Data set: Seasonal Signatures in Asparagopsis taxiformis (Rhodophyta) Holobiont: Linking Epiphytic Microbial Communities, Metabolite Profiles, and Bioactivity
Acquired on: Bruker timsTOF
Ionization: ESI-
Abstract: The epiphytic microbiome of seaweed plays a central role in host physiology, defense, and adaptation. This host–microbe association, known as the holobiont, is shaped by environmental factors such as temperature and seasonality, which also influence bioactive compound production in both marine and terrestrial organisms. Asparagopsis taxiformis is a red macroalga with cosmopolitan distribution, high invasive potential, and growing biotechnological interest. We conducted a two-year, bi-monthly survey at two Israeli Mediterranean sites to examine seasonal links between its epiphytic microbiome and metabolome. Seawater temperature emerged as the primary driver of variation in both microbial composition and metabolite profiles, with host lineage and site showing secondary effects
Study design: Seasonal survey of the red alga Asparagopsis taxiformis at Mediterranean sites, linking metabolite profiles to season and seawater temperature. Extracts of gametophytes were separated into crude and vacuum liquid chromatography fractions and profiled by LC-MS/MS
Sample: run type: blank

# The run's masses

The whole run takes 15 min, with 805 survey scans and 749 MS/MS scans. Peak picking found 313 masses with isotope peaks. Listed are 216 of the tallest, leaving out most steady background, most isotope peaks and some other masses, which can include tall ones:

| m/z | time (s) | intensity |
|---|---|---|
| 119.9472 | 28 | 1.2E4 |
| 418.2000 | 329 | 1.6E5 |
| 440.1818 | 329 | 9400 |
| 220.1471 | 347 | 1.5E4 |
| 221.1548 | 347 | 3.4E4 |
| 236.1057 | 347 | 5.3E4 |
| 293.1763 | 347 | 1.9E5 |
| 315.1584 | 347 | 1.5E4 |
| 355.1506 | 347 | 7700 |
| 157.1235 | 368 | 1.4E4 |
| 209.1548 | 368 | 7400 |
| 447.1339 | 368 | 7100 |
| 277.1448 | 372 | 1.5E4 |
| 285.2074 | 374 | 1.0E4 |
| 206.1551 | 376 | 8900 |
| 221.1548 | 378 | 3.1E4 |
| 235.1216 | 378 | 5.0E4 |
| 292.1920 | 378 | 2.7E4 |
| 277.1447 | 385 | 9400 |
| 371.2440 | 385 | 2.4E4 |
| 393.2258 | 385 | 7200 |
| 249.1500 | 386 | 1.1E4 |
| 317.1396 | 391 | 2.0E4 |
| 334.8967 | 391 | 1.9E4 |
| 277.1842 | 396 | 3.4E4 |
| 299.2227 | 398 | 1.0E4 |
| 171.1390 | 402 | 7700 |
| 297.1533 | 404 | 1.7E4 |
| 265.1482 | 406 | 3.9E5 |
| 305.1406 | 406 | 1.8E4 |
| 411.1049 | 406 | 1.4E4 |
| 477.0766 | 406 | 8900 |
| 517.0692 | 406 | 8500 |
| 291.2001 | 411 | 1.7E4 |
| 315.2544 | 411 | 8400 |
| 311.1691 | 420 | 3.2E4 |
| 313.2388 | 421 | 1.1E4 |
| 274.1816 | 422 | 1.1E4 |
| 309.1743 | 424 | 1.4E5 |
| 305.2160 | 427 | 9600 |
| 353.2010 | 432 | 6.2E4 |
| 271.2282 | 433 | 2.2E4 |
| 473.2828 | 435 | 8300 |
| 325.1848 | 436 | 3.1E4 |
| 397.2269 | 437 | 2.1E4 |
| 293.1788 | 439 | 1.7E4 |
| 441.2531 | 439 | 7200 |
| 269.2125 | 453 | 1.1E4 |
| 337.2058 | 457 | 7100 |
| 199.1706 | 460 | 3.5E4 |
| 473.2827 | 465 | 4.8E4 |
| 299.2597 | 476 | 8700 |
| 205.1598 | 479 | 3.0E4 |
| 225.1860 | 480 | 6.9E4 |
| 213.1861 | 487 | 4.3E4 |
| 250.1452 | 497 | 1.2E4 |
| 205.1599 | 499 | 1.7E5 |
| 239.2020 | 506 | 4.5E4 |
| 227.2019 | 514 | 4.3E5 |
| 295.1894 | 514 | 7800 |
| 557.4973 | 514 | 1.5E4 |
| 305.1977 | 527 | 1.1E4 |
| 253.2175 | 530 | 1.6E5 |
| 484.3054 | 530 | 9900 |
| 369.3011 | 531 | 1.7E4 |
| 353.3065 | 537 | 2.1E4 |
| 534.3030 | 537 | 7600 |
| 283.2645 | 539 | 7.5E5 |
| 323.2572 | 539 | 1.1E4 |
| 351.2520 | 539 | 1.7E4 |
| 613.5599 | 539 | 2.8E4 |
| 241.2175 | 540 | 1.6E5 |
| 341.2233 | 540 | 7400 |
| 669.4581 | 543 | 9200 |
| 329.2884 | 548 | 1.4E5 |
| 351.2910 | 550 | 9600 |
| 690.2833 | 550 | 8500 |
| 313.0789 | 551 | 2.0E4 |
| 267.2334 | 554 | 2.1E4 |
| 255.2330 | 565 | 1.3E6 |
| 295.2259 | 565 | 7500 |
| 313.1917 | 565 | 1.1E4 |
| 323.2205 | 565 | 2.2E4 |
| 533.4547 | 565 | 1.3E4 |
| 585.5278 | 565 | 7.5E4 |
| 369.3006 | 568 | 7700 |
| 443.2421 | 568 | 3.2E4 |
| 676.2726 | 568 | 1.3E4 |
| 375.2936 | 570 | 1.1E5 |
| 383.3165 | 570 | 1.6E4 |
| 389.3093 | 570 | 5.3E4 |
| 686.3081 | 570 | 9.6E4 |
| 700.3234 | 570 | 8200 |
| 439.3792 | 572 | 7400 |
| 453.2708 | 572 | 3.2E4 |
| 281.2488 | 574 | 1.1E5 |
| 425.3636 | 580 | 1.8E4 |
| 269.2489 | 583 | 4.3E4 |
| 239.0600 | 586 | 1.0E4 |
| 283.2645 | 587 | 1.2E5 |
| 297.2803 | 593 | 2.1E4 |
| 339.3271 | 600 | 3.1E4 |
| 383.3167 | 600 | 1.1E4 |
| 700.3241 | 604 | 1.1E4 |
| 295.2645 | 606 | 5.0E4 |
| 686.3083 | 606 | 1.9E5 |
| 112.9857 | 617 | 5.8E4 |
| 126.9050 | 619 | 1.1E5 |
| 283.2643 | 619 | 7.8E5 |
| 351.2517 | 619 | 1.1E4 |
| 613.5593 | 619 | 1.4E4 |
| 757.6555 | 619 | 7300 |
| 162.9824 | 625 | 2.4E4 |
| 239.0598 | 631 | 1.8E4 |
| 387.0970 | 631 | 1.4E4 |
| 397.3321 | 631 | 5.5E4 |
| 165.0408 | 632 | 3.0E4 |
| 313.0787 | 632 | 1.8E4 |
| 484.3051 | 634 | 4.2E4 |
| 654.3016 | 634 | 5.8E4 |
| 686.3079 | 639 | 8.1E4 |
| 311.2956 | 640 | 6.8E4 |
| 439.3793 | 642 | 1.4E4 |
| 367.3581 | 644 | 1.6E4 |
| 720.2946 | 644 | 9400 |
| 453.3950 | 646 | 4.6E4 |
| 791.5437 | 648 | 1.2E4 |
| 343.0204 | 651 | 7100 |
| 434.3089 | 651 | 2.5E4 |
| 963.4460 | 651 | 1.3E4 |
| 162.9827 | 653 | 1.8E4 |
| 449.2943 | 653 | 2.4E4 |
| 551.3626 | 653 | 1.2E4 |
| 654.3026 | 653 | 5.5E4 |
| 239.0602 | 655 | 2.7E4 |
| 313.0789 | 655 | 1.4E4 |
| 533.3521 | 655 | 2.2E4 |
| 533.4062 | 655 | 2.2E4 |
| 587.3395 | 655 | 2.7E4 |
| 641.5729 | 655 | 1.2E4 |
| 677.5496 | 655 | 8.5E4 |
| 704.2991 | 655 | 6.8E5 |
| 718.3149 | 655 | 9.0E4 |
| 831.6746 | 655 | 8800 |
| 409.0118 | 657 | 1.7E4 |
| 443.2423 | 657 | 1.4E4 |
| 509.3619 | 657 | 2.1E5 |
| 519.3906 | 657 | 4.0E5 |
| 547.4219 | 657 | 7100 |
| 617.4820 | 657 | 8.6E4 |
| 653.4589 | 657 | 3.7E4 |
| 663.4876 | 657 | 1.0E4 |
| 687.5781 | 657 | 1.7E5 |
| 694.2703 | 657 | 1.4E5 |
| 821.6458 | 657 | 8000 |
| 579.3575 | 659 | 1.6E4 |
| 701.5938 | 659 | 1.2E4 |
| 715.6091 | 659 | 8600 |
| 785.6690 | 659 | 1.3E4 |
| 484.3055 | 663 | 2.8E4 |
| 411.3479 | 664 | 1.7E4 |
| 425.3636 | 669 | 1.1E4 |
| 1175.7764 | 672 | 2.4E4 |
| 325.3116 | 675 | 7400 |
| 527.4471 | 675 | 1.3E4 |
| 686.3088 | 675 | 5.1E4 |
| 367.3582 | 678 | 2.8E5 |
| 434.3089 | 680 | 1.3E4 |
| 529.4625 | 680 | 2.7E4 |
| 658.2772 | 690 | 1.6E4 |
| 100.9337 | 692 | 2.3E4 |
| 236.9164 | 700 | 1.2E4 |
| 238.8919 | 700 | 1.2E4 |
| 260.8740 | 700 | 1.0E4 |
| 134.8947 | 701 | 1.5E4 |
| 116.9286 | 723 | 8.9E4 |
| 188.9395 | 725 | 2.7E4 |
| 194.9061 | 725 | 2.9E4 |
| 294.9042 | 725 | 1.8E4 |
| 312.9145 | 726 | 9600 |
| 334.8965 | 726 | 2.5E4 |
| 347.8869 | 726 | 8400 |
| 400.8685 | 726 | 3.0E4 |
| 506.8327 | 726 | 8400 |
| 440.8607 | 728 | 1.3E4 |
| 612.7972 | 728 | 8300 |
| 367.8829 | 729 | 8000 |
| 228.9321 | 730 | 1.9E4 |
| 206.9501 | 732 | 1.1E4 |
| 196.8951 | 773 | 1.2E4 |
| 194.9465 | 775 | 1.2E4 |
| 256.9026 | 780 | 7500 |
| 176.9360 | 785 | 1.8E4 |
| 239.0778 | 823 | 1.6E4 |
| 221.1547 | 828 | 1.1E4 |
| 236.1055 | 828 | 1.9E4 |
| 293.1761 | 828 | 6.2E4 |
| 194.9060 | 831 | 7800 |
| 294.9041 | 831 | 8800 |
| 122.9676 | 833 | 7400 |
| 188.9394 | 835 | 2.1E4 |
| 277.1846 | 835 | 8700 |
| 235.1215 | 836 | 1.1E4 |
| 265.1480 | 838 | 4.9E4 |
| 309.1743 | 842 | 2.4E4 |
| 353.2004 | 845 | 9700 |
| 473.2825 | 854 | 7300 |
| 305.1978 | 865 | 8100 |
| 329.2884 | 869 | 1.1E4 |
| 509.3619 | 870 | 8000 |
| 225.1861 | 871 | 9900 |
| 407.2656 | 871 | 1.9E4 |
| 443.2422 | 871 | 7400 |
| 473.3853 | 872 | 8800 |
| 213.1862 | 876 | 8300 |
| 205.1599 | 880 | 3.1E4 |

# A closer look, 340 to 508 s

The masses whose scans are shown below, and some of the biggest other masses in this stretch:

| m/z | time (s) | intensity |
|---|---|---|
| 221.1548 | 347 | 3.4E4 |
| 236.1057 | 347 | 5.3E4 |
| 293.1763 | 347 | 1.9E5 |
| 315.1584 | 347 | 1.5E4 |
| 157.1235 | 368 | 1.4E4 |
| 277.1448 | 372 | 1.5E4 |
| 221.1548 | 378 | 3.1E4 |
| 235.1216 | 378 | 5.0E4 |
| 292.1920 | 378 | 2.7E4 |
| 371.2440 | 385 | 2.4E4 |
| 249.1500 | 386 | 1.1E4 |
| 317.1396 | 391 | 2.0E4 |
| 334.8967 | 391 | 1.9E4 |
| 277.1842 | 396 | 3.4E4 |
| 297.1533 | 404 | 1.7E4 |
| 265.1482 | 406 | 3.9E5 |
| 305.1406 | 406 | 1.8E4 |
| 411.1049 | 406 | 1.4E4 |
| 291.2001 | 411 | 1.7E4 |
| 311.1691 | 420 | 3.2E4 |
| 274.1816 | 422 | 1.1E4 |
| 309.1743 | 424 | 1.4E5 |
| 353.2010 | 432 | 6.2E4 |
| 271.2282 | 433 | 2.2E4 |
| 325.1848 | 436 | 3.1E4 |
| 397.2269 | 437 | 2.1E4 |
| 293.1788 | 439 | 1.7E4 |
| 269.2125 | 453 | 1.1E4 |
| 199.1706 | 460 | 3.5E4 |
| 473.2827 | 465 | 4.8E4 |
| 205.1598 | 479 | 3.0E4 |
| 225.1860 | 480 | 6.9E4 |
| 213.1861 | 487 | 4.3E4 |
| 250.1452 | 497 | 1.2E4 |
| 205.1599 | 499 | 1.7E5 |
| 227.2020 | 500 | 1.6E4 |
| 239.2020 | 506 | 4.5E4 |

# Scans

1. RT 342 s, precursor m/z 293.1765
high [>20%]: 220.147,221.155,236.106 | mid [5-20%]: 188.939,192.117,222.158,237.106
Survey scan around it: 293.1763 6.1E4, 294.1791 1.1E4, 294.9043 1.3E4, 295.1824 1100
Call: Tentatively CC(C)(C)C1=CC(O)(CCC(=O)O)C=C(C(C)(C)C)C1=O or a related isomer (C17H26O4, [M-H]-). Estimated probability 0.51.
Ranked candidates for C17H26O4 [M-H]-: CC(C)(C)C1=CC(O)(CCC(=O)O)C=C(C(C)(C)C)C1=O 0.44 | 2-(3,5-ditert-butyl-4-hydroxyphenoxy)propanoic acid, CC(Oc1cc(C(C)(C)C)c(O)c(C(C)(C)C)c1)C(=O)O 0.10 | none of these 0.46
Peaks: 236.106: C13H16O4-• | 221.155: C14H21O2- | 220.147: C14H20O2-•

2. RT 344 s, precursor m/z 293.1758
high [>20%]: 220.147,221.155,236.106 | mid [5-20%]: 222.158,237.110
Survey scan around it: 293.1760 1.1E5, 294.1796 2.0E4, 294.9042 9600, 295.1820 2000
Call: Tentatively CC(C)(C)C1=CC(O)(CCC(=O)O)C=C(C(C)(C)C)C1=O or a related isomer (C17H26O4, [M-H]-). Estimated probability 0.51.
Ranked candidates for C17H26O4 [M-H]-: CC(C)(C)C1=CC(O)(CCC(=O)O)C=C(C(C)(C)C)C1=O 0.44 | 2-(3,5-ditert-butyl-4-hydroxyphenoxy)propanoic acid, CC(Oc1cc(C(C)(C)C)c(O)c(C(C)(C)C)c1)C(=O)O 0.10 | none of these 0.46
Peaks: 236.106: C13H16O4-• | 221.155: C14H21O2- | 220.147: C14H20O2-•

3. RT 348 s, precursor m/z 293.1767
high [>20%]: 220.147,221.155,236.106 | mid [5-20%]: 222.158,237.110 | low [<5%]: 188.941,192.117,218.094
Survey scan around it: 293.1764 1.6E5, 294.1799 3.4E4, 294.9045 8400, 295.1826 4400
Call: Tentatively CC(C)(C)C1=CC(O)(CCC(=O)O)C=C(C(C)(C)C)C1=O or a related isomer (C17H26O4, [M-H]-). Estimated probability 0.51.
Ranked candidates for C17H26O4 [M-H]-: CC(C)(C)C1=CC(O)(CCC(=O)O)C=C(C(C)(C)C)C1=O 0.44 | 2-(3,5-ditert-butyl-4-hydroxyphenoxy)propanoic acid, CC(Oc1cc(C(C)(C)C)c(O)c(C(C)(C)C)c1)C(=O)O 0.10 | none of these 0.46
Peaks: 236.106: C13H16O4-• | 221.155: C14H21O2- | 220.147: C14H20O2-•

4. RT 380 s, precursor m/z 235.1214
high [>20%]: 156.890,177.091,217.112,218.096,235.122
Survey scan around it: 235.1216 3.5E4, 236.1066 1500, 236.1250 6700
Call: Ion formula probably C11H15N4O2-. A better scan would help confirm this. Estimated probability 0.76.
Peaks: 235.122: C11H15N4O2- precursor | 177.091: C9H11N3O-•

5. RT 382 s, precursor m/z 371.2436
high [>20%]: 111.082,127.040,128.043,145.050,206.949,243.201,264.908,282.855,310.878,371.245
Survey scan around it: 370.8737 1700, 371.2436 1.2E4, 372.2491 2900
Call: Ion formula probably C20H35O6-. Much of the strong signal is not assigned to this ion.

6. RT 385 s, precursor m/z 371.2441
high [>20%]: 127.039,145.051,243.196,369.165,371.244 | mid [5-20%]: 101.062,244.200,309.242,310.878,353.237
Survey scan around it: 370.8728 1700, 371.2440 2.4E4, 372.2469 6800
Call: Ion formula probably C20H35O6-. Another ion of the same compound would help confirm this. Estimated probability 0.57.
Peaks: 371.244: C20H35O6- precursor | 243.196: C14H27O3- | 145.051: C6H9O4- | 127.039: C6H7O3-

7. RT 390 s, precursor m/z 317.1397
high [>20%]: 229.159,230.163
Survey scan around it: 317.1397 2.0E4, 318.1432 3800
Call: Ion formula C18H21O5-; adduct and structure open. Estimated probability 0.90.
Peaks: 229.159: C16H21O-

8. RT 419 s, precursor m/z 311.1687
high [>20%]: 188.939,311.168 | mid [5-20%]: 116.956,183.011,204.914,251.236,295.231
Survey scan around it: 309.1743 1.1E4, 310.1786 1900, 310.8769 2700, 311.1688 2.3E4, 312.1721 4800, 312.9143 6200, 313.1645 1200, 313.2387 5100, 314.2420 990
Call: Ion formula C17H27O3S-; adduct and structure open. A better scan would help confirm this.

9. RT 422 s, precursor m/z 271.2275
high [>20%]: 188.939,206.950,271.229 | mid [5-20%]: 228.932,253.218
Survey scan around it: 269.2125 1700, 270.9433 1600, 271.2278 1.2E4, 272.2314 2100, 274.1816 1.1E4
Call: Ion formula probably C16H31O3-. Much of the strong signal is not assigned to this ion.

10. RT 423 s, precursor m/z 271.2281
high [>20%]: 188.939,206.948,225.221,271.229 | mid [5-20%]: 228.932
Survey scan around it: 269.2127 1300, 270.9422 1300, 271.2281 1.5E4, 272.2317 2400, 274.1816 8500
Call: Ion formula probably C16H31O3-.

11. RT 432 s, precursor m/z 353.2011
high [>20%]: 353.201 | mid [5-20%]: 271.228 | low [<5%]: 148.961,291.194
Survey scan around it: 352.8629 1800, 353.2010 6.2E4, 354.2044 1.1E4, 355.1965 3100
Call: Ion formula probably C16H33O6S-.

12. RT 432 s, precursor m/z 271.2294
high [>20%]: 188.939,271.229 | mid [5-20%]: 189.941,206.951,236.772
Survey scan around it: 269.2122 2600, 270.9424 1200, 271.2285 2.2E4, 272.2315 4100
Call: Ion formula probably C16H31O3-. A better scan would help confirm this.

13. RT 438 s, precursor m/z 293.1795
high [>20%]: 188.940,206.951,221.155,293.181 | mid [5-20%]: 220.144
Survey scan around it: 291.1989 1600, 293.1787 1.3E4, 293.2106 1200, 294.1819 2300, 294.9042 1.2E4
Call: Ion formula C14H29O4S-; adduct and structure open. A better scan would help confirm this.

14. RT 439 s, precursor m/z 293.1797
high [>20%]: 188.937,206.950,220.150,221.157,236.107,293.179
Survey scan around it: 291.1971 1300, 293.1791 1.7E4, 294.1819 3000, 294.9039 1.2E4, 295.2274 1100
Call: Ion formula C14H29O4S-; adduct and structure open. A better scan would help confirm this.

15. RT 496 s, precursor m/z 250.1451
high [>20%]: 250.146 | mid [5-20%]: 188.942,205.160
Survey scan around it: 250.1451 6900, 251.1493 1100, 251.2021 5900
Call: Ion formula C14H20NO3-; adduct and structure open. A better scan would help confirm this.

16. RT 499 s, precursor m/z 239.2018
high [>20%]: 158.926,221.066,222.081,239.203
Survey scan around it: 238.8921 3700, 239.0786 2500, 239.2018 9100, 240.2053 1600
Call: Ion formula C15H27O2-; adduct and structure open. Much of the strong signal is not assigned to this ion.

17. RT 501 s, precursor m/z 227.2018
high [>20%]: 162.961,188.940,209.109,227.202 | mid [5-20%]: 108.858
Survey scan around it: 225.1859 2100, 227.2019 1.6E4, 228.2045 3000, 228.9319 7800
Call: Ion formula C14H27O2-; adduct and structure open. Much of the strong signal is not assigned to this ion.

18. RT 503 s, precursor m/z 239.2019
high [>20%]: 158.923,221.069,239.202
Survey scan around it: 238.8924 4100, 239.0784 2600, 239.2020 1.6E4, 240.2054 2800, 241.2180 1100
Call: Ion formula probably C15H27O2-. A better scan would help confirm this. Much of the strong signal is not assigned to this ion.

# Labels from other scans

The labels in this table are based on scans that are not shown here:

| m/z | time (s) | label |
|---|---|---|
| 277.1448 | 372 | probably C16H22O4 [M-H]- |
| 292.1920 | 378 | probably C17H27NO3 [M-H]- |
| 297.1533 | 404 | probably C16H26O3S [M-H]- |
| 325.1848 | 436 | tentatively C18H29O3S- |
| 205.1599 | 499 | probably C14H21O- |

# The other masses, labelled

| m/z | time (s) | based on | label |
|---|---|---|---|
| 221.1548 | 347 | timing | probably an in-source fragment of the molecule that gives 293.1763 (tentatively CC(C)(C)C1=CC(O)(CCC(=O)O)C=C(C(C)(C)C)C1=O or an isomer), usually a lab contaminant |
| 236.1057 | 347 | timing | probably an in-source fragment of the molecule that gives 293.1763 (tentatively CC(C)(C)C1=CC(O)(CCC(=O)O)C=C(C(C)(C)C)C1=O or an isomer), usually a lab contaminant |
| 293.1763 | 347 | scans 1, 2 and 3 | tentatively CC(C)(C)C1=CC(O)(CCC(=O)O)C=C(C(C)(C)C)C1=O or an isomer, C17H26O4 [M-H]-, usually a lab contaminant |
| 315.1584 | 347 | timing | probably [M+Na-2H]- of the molecule that gives 293.1763 (tentatively CC(C)(C)C1=CC(O)(CCC(=O)O)C=C(C(C)(C)C)C1=O or an isomer), usually a lab contaminant |
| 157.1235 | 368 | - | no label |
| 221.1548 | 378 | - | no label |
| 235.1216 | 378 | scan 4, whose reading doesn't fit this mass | no label |
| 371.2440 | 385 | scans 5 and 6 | tentatively C20H35O6- (the spectrum may be mixed) |
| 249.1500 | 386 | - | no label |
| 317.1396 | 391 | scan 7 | C18H21O5- |
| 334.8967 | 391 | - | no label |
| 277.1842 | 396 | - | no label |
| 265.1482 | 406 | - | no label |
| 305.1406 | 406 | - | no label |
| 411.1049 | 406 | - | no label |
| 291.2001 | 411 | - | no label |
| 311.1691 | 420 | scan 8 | probably C17H27O3S- |
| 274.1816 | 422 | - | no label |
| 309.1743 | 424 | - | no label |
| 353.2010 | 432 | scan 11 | tentatively C16H33O6S- |
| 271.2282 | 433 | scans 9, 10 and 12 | tentatively C16H31O3- (the spectrum may be mixed) |
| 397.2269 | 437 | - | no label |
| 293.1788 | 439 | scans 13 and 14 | probably C14H29O4S- |
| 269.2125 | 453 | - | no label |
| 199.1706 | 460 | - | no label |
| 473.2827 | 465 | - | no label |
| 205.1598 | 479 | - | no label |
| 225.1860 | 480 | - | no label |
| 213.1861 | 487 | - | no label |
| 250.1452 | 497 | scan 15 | probably C14H20NO3- |
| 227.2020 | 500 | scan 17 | probably C14H27O2- (the spectrum may be mixed) |
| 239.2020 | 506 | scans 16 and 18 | probably C15H27O2- (the spectrum may be mixed) |

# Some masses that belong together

- At 347 s, 4 masses probably come from one molecule, tentatively CC(C)(C)C1=CC(O)(CCC(=O)O)C=C(C(C)(C)C)C1=O or an isomer (C17H26O4), usually a lab contaminant: 293.1763 [M-H]-, 315.1584 [M+Na-2H]-, 221.1548 fragment and 236.1057 fragment.